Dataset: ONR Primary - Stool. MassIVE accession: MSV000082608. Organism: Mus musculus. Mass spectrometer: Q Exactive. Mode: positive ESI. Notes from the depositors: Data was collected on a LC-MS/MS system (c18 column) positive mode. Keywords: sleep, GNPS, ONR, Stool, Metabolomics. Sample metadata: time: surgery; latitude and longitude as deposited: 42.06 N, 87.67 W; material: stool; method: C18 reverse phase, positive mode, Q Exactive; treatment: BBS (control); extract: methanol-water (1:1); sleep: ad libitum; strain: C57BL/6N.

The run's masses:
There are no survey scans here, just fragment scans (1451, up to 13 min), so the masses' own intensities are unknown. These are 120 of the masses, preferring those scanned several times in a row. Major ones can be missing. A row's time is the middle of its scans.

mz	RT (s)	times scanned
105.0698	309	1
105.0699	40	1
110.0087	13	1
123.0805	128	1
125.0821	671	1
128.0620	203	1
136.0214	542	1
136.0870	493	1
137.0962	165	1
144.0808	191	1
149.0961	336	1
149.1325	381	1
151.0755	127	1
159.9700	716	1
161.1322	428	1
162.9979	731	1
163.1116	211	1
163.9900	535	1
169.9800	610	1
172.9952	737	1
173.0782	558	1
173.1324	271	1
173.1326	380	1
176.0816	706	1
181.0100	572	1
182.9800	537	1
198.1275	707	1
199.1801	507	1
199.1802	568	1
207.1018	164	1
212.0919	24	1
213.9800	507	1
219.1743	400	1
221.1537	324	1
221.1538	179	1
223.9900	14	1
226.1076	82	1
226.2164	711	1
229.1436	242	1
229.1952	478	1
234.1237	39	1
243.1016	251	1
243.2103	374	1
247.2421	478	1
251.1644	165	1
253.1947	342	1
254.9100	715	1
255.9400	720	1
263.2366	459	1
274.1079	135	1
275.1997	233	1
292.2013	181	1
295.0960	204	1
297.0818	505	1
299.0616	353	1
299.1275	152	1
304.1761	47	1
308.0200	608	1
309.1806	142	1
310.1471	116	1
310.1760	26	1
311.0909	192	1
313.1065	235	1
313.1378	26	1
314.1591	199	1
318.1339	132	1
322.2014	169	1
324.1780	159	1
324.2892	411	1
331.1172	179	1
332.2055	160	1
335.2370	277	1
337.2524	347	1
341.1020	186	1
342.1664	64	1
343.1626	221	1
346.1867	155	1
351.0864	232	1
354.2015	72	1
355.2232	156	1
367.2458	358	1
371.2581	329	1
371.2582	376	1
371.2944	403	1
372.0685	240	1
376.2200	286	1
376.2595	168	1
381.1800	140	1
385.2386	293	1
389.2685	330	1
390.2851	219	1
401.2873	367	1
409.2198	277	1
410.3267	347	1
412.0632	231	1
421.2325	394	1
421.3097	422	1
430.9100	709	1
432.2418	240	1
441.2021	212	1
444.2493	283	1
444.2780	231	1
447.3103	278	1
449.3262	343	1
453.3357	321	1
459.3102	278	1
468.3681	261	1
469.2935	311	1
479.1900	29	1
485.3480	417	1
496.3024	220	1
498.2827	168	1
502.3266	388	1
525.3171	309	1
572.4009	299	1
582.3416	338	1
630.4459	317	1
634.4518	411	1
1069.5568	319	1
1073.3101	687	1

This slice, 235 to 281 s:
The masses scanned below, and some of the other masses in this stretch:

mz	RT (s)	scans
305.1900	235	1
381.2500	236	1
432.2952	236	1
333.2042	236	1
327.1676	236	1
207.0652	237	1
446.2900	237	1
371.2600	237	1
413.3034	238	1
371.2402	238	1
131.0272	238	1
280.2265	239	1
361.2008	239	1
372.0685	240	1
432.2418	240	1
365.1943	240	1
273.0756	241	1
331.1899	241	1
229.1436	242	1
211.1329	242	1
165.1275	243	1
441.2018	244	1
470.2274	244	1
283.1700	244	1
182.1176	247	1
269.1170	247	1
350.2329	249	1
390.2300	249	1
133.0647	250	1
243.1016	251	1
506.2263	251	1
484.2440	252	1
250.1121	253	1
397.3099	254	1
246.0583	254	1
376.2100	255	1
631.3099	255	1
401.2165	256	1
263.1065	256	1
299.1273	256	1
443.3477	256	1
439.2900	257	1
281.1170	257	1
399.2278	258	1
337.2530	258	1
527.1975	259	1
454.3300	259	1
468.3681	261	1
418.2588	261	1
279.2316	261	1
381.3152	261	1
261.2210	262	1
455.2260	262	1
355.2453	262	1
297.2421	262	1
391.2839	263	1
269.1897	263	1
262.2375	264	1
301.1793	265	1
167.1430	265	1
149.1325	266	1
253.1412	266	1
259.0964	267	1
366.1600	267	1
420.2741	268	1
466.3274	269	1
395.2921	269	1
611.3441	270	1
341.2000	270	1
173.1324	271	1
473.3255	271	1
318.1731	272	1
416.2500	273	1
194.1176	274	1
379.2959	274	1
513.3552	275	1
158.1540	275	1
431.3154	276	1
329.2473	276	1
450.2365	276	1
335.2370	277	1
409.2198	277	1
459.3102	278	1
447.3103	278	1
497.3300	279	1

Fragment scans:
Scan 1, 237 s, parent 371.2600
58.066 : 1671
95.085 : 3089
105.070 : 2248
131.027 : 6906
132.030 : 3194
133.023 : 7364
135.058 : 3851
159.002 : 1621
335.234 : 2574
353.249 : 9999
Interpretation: Mass differences fit H2O to 353.249. Fragments with one fitting formula: 105.070 C8H9+, 95.085 C7H11+, 58.066 C3H8N+.

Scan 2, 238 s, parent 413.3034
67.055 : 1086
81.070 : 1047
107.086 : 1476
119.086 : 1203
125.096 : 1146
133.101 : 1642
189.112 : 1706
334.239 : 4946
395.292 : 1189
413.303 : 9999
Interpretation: Fragments with one fitting formula: 133.101 C10H13+, 125.096 C8H13O+, 119.086 C9H11+, 107.086 C8H11+, 81.070 C6H9+, 67.055 C5H7+.

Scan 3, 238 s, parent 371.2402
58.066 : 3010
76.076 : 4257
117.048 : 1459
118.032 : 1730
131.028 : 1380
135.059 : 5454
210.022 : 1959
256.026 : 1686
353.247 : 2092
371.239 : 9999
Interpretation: Fragments with one fitting formula: 76.076 C3H10NO+, 58.066 C3H8N+.

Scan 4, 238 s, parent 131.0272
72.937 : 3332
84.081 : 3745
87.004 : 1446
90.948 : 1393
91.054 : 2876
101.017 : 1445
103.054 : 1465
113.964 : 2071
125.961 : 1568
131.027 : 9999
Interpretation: Mass differences fit CH2O to 101.017.

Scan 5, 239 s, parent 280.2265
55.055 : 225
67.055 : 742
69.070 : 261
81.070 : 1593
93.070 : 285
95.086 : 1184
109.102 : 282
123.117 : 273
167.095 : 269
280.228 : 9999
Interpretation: Best ion formula, uncertain: C17H30NO2+.
Annotated peaks: 280.228 precursor; 123.117 C9H15+; 109.102 C8H13+; 95.086 C7H11+; 93.070 C7H9+; 81.070 C6H9+; 69.070 C5H9+; 67.055 C5H7+; 55.055 C4H7+

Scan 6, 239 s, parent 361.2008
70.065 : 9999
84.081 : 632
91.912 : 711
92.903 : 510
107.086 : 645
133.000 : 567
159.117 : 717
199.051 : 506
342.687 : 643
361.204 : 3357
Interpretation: Fragments with one fitting formula: 159.117 C12H15+, 84.081 C5H10N+, 70.065 C4H8N+.

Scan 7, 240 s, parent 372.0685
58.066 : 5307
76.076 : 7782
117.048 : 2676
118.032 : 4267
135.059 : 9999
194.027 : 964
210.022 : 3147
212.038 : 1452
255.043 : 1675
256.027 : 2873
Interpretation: Likely formula C14H17N3O5S2 ([M+H]+, ion C14H18N3O5S2+). Likely class: Benzothiazines.
Annotated peaks: 256.027 C10H10NO5S+; 255.043 C10H11N2O4S+; 212.038 C9H10NO3S+; 210.022 C9H8NO3S+; 194.027 C9H8NO2S+; 135.059 C4H11N2OS+; 118.032 C4H8NOS+; 117.048 C4H9N2S+; 76.076 C3H10NO+; 58.066 C3H8N+
Structure candidates for C14H17N3O5S2 [M+H]+, most likely first: CC(O)CNC(=S)NC(=O)C1=C(O)c2ccccc2S(=O)(=O)N1C (in silico), p=0.12; something else, p=0.88

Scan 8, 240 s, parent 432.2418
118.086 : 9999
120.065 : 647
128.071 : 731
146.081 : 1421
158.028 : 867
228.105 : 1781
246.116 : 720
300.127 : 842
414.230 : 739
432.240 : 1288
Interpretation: Formula candidates: C21H38NO6S+ 0.88. Top candidate: [M+H]+ of C21H37NO6S. Under C21H38NO6S+: peaks explained: 414.230 C21H36NO5S+, 300.127 C14H22NO4S+, 246.116 C11H20NO3S+, 228.105 C11H18NO2S+, 158.028 C6H8NO2S+, 146.081 C6H12NO3+, 128.071 C6H10NO2+, 120.065 C4H10NO3+, 118.086 C5H12NO2+.

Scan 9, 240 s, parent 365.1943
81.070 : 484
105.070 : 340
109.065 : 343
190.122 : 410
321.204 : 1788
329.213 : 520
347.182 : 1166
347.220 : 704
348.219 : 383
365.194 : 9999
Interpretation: Mass differences fit CO2 to 321.204. Fragments with one fitting formula: 109.065 C7H9O+, 105.070 C8H9+, 81.070 C6H9+.

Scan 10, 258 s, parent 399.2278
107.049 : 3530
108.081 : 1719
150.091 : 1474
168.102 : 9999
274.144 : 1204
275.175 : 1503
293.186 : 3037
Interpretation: Likely formula C23H30N2O4 ([M+H]+, ion C23H31N2O4+).
Annotated peaks: 293.186 C16H25N2O3+; 275.175 C16H23N2O2+; 274.144 C16H20NO3+; 168.102 C9H14NO2+; 150.091 C9H12NO+; 108.081 C7H10N+; 107.049 C7H7O+

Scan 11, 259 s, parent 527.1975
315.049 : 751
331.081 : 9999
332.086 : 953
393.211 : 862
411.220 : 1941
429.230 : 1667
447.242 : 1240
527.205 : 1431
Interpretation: Level 4: C24H28FN8O3S+.
Annotated peaks: 447.242 C24H28FN8+ (loss of SO3); 331.081 C18H16FO3S+; 315.049 C17H12FO3S+

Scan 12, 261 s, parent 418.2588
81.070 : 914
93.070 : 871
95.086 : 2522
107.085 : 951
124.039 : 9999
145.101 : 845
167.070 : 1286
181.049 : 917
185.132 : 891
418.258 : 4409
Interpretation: Formula candidates: C24H36NO5+ 0.76. Under C24H36NO5+: fragment formulas: 185.132 C14H17+, 181.049 C9H9O4+, 167.070 C9H11O3+, 145.101 C11H13+, 107.085 C8H11+, 95.086 C7H11+, 93.070 C7H9+, 81.070 C6H9+.

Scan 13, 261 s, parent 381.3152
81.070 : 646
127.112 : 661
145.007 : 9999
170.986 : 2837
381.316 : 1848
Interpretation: The ion is C27H41O+. Much of the strong signal is not assigned to this ion.

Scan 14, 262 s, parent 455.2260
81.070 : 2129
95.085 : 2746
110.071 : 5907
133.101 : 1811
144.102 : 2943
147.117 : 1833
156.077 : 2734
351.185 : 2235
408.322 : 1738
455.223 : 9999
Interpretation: Fragments with one fitting formula: 156.077 C6H10N3O2+, 147.117 C11H15+, 144.102 C7H14NO2+, 133.101 C10H13+, 110.071 C5H8N3+, 95.085 C7H11+, 81.070 C6H9+.

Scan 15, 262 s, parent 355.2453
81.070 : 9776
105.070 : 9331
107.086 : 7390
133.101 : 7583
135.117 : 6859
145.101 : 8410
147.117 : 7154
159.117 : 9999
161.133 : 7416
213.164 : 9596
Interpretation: Formula candidates: C24H35S+ 0.35. Fragments with one fitting formula: 161.133 C12H17+, 159.117 C12H15+, 147.117 C11H15+, 145.101 C11H13+, 135.117 C10H15+, 133.101 C10H13+, 107.086 C8H11+, 105.070 C8H9+, 81.070 C6H9+.

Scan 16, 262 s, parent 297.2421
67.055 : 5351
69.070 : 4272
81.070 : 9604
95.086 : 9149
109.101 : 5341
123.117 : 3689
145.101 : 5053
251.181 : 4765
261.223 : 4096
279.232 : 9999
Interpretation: A weak lead: FA 18:1;O2, C18H34O4, [M+H-H2O]+.
Annotated peaks: 279.232 C18H31O2+ (loss of H2O); 145.101 C11H13+; 123.117 C9H15+; 109.101 C8H13+; 95.086 C7H11+; 81.070 C6H9+; 69.070 C5H9+; 67.055 C5H7+

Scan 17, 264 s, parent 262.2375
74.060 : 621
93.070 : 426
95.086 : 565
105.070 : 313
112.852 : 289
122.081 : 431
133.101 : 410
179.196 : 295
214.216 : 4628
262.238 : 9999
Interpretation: Best ion formula, uncertain: C14H32NO3+.
Annotated peaks: 262.238 precursor; 214.216 C13H28NO+ (loss of CH4O2); 133.101 C10H13+; 122.081 C4H12NO3+; 105.070 C8H9+; 95.086 C7H11+; 93.070 C7H9+; 74.060 C3H8NO+
Structure candidates for C14H32NO3 [M]+, most likely first: CCCCCCCCCC[N+](O)(CCO)CCO (in silico), p=0.12; something else, p=0.88

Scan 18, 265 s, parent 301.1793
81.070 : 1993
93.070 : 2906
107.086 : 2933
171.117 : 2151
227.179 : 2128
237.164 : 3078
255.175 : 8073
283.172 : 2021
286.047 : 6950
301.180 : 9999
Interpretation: Mass differences fit CH2O2 to 255.175, CH2O2 + H2O to 237.164, C2H2O3 to 227.179. Fragments with one fitting formula: 171.117 C13H15+, 107.086 C8H11+, 93.070 C7H9+, 81.070 C6H9+.

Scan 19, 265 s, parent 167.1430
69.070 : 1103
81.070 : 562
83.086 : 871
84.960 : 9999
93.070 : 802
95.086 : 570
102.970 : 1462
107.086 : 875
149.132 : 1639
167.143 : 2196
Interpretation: The ion is C11H19O+. Much of the strong signal is not assigned to this ion.

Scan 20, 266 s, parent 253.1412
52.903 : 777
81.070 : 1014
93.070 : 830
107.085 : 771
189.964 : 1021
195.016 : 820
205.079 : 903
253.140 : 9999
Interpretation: Best ion formula, uncertain: C12H22NaO4+. A better scan would help confirm this.

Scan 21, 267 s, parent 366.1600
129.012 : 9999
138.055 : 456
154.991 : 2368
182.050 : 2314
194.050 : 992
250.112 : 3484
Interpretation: Likely formula C16H23N5O3S ([M+H]+, ion C16H24N5O3S+).
Annotated peaks: 250.112 C11H16N5S+; 194.050 C7H8N5S+; 182.050 C6H8N5S+; 154.991 C5H3N2O2S+; 138.055 C7H8NO2+; 129.012 C4H5N2OS+
Structure candidates for C16H23N5O3S [M+H]+, most likely first: CSc1nc(NCC=C(C)C)c2ncn(C3CC(O)C(CO)O3)c2n1 (in silico), p=0.18; something else, p=0.82

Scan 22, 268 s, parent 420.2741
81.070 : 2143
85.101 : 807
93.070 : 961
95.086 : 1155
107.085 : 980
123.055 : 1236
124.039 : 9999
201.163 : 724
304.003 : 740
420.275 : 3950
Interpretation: Formula candidates: C24H38NO5+ 0.79. Under C24H38NO5+: peaks explained: 201.163 C15H21+, 107.085 C8H11+, 95.086 C7H11+, 93.070 C7H9+, 85.101 C6H13+, 81.070 C6H9+.

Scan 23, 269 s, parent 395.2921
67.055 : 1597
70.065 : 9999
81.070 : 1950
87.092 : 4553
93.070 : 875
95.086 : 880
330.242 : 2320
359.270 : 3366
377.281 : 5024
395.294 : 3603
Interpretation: Likely formula C22H38N2O4 ([M+H]+, ion C22H39N2O4+).
Annotated peaks: 395.294 precursor; 377.281 C22H37N2O3+ (loss of H2O); 359.270 C22H35N2O2+ (loss of 2 H2O); 330.242 C21H32NO2+; 95.086 C7H11+; 93.070 C7H9+; 87.092 C4H11N2+; 81.070 C6H9+; 70.065 C4H8N+; 67.055 C5H7+

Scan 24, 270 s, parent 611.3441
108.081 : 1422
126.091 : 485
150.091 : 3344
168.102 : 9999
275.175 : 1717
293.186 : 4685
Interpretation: Best ion formula, uncertain: C33H47N4O7+. A better scan would help confirm this.
Annotated peaks: 293.186 C16H25N2O3+; 275.175 C16H23N2O2+; 168.102 C9H14NO2+; 150.091 C9H12NO+; 126.091 C7H12NO+; 108.081 C7H10N+

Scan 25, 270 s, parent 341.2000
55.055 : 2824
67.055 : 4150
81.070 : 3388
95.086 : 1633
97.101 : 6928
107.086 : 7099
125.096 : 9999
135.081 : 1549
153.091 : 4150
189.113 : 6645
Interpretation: Fragments with one fitting formula: 135.081 C9H11O+, 125.096 C8H13O+, 107.086 C8H11+, 97.101 C7H13+, 95.086 C7H11+, 81.070 C6H9+, 67.055 C5H7+, 55.055 C4H7+.

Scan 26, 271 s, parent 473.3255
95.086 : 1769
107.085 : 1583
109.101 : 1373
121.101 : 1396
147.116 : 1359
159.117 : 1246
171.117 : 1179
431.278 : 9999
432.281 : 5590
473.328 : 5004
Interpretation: Mass differences fit C3H6 to 431.278. Fragments with one fitting formula: 171.117 C13H15+, 159.117 C12H15+, 147.116 C11H15+, 121.101 C9H13+, 109.101 C8H13+, 107.085 C8H11+, 95.086 C7H11+.

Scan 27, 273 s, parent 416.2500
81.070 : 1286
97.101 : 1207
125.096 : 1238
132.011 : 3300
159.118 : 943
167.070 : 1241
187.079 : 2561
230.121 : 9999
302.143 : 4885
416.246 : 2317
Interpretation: Fragments with one fitting formula: 125.096 C8H13O+, 97.101 C7H13+, 81.070 C6H9+.

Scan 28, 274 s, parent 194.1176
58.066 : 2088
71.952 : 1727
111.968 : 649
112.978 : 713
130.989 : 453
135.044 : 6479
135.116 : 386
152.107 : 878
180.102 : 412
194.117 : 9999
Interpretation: Likely formula C11H16NO2 ([M]+, ion C11H16NO2+).
Annotated peaks: 194.117 precursor; 180.102 C10H14NO2+ (loss of CH2); 152.107 C9H14NO+ (loss of C2H2O); 135.116 C10H15+ (loss of CHNO2); 135.044 C8H7O2+ (loss of C3H9N); 58.066 C3H8N+
Structure candidates for C11H16NO2 [M]+, most likely first: (4-carboxyphenyl)methyl-trimethylazanium, C[N+](C)(C)Cc1ccc(C(=O)O)cc1, p=0.48; (3-carboxyphenyl)methyl-trimethylazanium, C[N+](C)(C)Cc1cccc(C(=O)O)c1, p=0.03; something else, p=0.49

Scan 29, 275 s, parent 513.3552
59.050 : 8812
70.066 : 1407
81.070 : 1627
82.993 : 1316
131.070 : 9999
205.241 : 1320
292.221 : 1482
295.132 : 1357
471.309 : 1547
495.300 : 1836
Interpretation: Mass differences fit C3H6 to 471.309. Fragments with one fitting formula: 131.070 C6H11O3+, 81.070 C6H9+, 70.066 C4H8N+, 59.050 C3H7O+.

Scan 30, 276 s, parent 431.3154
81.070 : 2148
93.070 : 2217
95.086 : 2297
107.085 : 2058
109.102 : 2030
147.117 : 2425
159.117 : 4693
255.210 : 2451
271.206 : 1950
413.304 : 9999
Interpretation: Level 3: related to the [M+H-2H2O]+ ion of Muricholic acid, CC(CCC(=O)O)C1CCC2C3C(O)C(O)C4CC(O)CCC4(C)C3CCC12C, with +C3H6O (+58.0419 Da). That gives C27H43O4+. Treat the relationship as a lead only.
Annotated peaks: 413.304 C27H41O3+ (loss of H2O); 271.206 C19H27O+; 255.210 C19H27+; 159.117 C12H15+; 147.117 C11H15+; 109.102 C8H13+; 107.085 C8H11+; 95.086 C7H11+; 93.070 C7H9+; 81.070 C6H9+

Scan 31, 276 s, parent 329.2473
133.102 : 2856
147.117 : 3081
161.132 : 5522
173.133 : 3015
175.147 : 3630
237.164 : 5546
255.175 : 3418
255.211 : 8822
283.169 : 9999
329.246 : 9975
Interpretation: The ion is C22H33O2+. A better scan would help confirm this.
Annotated peaks: 329.246 precursor; 255.211 C19H27+ (loss of C3H6O2); 255.175 C18H23O+ (loss of C4H10O); 175.147 C13H19+; 173.133 C13H17+; 161.132 C12H17+; 147.117 C11H15+; 133.102 C10H13+

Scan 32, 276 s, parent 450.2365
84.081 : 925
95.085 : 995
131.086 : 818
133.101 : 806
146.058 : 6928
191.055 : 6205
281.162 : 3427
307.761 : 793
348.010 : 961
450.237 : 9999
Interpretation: Fragments with one fitting formula: 133.101 C10H13+, 131.086 C10H11+, 95.085 C7H11+, 84.081 C5H10N+.

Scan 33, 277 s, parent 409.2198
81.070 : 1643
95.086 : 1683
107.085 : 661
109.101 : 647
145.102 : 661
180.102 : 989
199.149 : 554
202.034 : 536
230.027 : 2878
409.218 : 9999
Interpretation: Best ion formula, uncertain: C20H34NaO7+.
Annotated peaks: 409.218 precursor; 199.149 C15H19+; 145.102 C11H13+; 109.101 C8H13+; 107.085 C8H11+; 95.086 C7H11+; 81.070 C6H9+

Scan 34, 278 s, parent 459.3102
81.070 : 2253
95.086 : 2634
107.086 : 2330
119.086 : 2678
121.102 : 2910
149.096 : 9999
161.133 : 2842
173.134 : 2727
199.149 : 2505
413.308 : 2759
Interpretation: Likely formula C28H42O5 ([M+H]+, ion C28H43O5+).
Annotated peaks: 199.149 C15H19+; 161.133 C12H17+; 149.096 C10H13O+; 121.102 C9H13+; 119.086 C9H11+; 107.086 C8H11+; 95.086 C7H11+; 81.070 C6H9+

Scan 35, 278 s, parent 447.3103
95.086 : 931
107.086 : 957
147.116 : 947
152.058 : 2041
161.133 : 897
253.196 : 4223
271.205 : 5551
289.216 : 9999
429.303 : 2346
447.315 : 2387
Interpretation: Likely formula C27H42O5 ([M+H]+, ion C27H43O5+).
Annotated peaks: 447.315 precursor; 289.216 C19H29O2+; 271.205 C19H27O+; 253.196 C19H25+; 161.133 C12H17+; 147.116 C11H15+; 107.086 C8H11+; 95.086 C7H11+

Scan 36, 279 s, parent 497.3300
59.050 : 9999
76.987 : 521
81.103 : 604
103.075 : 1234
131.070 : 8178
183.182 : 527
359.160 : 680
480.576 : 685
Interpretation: Likely formula C24H48O10 ([M+H]+, ion C24H49O10+).
Annotated peaks: 131.070 C6H11O3+; 103.075 C5H11O2+; 59.050 C3H7O+
Structure candidates for C24H48O10 [M+H]+, most likely first: CC(O)COC(C)COC(C)COC(C)COC(C)COC(C)COC(C)COC(C)C(=O)O (in silico), p=0.18; CC(O)COC(C)COC(C)COC(C)C(=O)OC(C)COC(C)COC(C)COC(C)CO, p=0.05; CC(O)COC(C)COC(C)COC(C)COC(C)COC(C)COC(C)COCCC(=O)O, p=0.04; something else, p=0.73

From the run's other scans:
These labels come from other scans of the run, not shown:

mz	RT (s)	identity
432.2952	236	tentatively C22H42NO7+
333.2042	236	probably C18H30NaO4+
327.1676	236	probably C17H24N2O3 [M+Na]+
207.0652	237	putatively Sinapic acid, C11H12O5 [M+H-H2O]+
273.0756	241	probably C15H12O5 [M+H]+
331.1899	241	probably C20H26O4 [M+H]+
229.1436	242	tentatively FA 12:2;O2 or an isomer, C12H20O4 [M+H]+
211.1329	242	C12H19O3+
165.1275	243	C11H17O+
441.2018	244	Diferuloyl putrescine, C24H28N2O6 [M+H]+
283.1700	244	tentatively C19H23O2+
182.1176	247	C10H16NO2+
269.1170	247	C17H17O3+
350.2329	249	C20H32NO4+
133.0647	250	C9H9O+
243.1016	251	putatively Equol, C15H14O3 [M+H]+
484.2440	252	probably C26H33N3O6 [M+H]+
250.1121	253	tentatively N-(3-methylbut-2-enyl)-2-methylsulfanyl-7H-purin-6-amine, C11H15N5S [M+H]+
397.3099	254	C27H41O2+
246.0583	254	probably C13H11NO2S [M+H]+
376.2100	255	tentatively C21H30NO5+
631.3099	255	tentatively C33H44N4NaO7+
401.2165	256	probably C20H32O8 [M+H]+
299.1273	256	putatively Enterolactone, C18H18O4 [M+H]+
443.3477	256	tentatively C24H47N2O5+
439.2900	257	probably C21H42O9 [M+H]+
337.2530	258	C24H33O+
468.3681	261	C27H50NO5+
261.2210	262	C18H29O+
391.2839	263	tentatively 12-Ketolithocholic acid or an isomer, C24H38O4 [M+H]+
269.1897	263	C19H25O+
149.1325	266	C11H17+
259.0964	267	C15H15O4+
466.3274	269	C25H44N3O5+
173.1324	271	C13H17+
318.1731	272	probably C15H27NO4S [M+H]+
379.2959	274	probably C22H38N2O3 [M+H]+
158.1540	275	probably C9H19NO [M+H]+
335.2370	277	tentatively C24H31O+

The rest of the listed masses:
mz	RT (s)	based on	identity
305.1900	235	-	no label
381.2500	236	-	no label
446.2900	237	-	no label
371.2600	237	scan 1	no label
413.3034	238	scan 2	no label
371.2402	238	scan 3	no label
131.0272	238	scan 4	no label
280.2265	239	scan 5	tentatively C17H30NO2+
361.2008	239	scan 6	no label
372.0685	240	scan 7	probably C14H17N3O5S2 [M+H]+
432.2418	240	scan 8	no label
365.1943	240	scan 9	no label
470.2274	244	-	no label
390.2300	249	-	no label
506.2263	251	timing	probably [M+Na]+ of the molecule that gives 484.2440 (C26H33N3O6)
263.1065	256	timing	probably [M+H-2H2O]+ of the molecule that gives 299.1273 (putatively Enterolactone)
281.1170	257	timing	probably [M+H-H2O]+ of the molecule that gives 299.1273 (putatively Enterolactone)
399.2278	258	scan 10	probably C23H30N2O4 [M+H]+
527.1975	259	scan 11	C24H28FN8O3S+
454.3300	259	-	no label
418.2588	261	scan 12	no label
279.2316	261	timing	probably [M+H-2H2O]+ of the molecule that gives 297.2421 (tentatively FA 18:1;O2)
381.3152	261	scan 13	probably C27H41O+ (the spectrum may be mixed)
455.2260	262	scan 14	no label
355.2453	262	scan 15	no label
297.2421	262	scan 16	tentatively FA 18:1;O2, C18H34O4 [M+H-H2O]+
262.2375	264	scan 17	tentatively C14H32NO3+
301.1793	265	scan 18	no label
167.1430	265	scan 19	probably C11H19O+ (the spectrum may be mixed)
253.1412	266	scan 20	tentatively C12H22NaO4+
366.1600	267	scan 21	probably C16H23N5O3S [M+H]+
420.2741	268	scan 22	no label
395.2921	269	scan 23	probably C22H38N2O4 [M+H]+
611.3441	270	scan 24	tentatively C33H47N4O7+
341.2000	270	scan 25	no label
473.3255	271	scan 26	no label
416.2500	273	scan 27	no label
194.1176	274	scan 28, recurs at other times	probably C11H16NO2 [M]+ (perhaps background, or a peak's tail)
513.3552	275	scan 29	no label
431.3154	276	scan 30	C27H43O4+
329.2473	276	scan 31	probably C22H33O2+
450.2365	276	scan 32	no label
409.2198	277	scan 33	tentatively C20H34NaO7+
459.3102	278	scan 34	probably C28H42O5 [M+H]+
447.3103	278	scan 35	probably C27H42O5 [M+H]+
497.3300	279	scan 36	probably C24H48O10 [M+H]+

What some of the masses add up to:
- At 252 s, 2 masses probably come from one molecule, C26H33N3O6: 484.2440 [M+H]+ and 506.2263 [M+Na]+.
- At 256 s, 3 masses probably come from one molecule, putatively Enterolactone (C18H18O4): 299.1273 [M+H]+, 281.1170 [M+H-H2O]+ and 263.1065 [M+H-2H2O]+.
- At 262 s, 2 masses probably come from one molecule, tentatively FA 18:1;O2 (C18H34O4): 297.2421 [M+H-H2O]+ and 279.2316 [M+H-2H2O]+.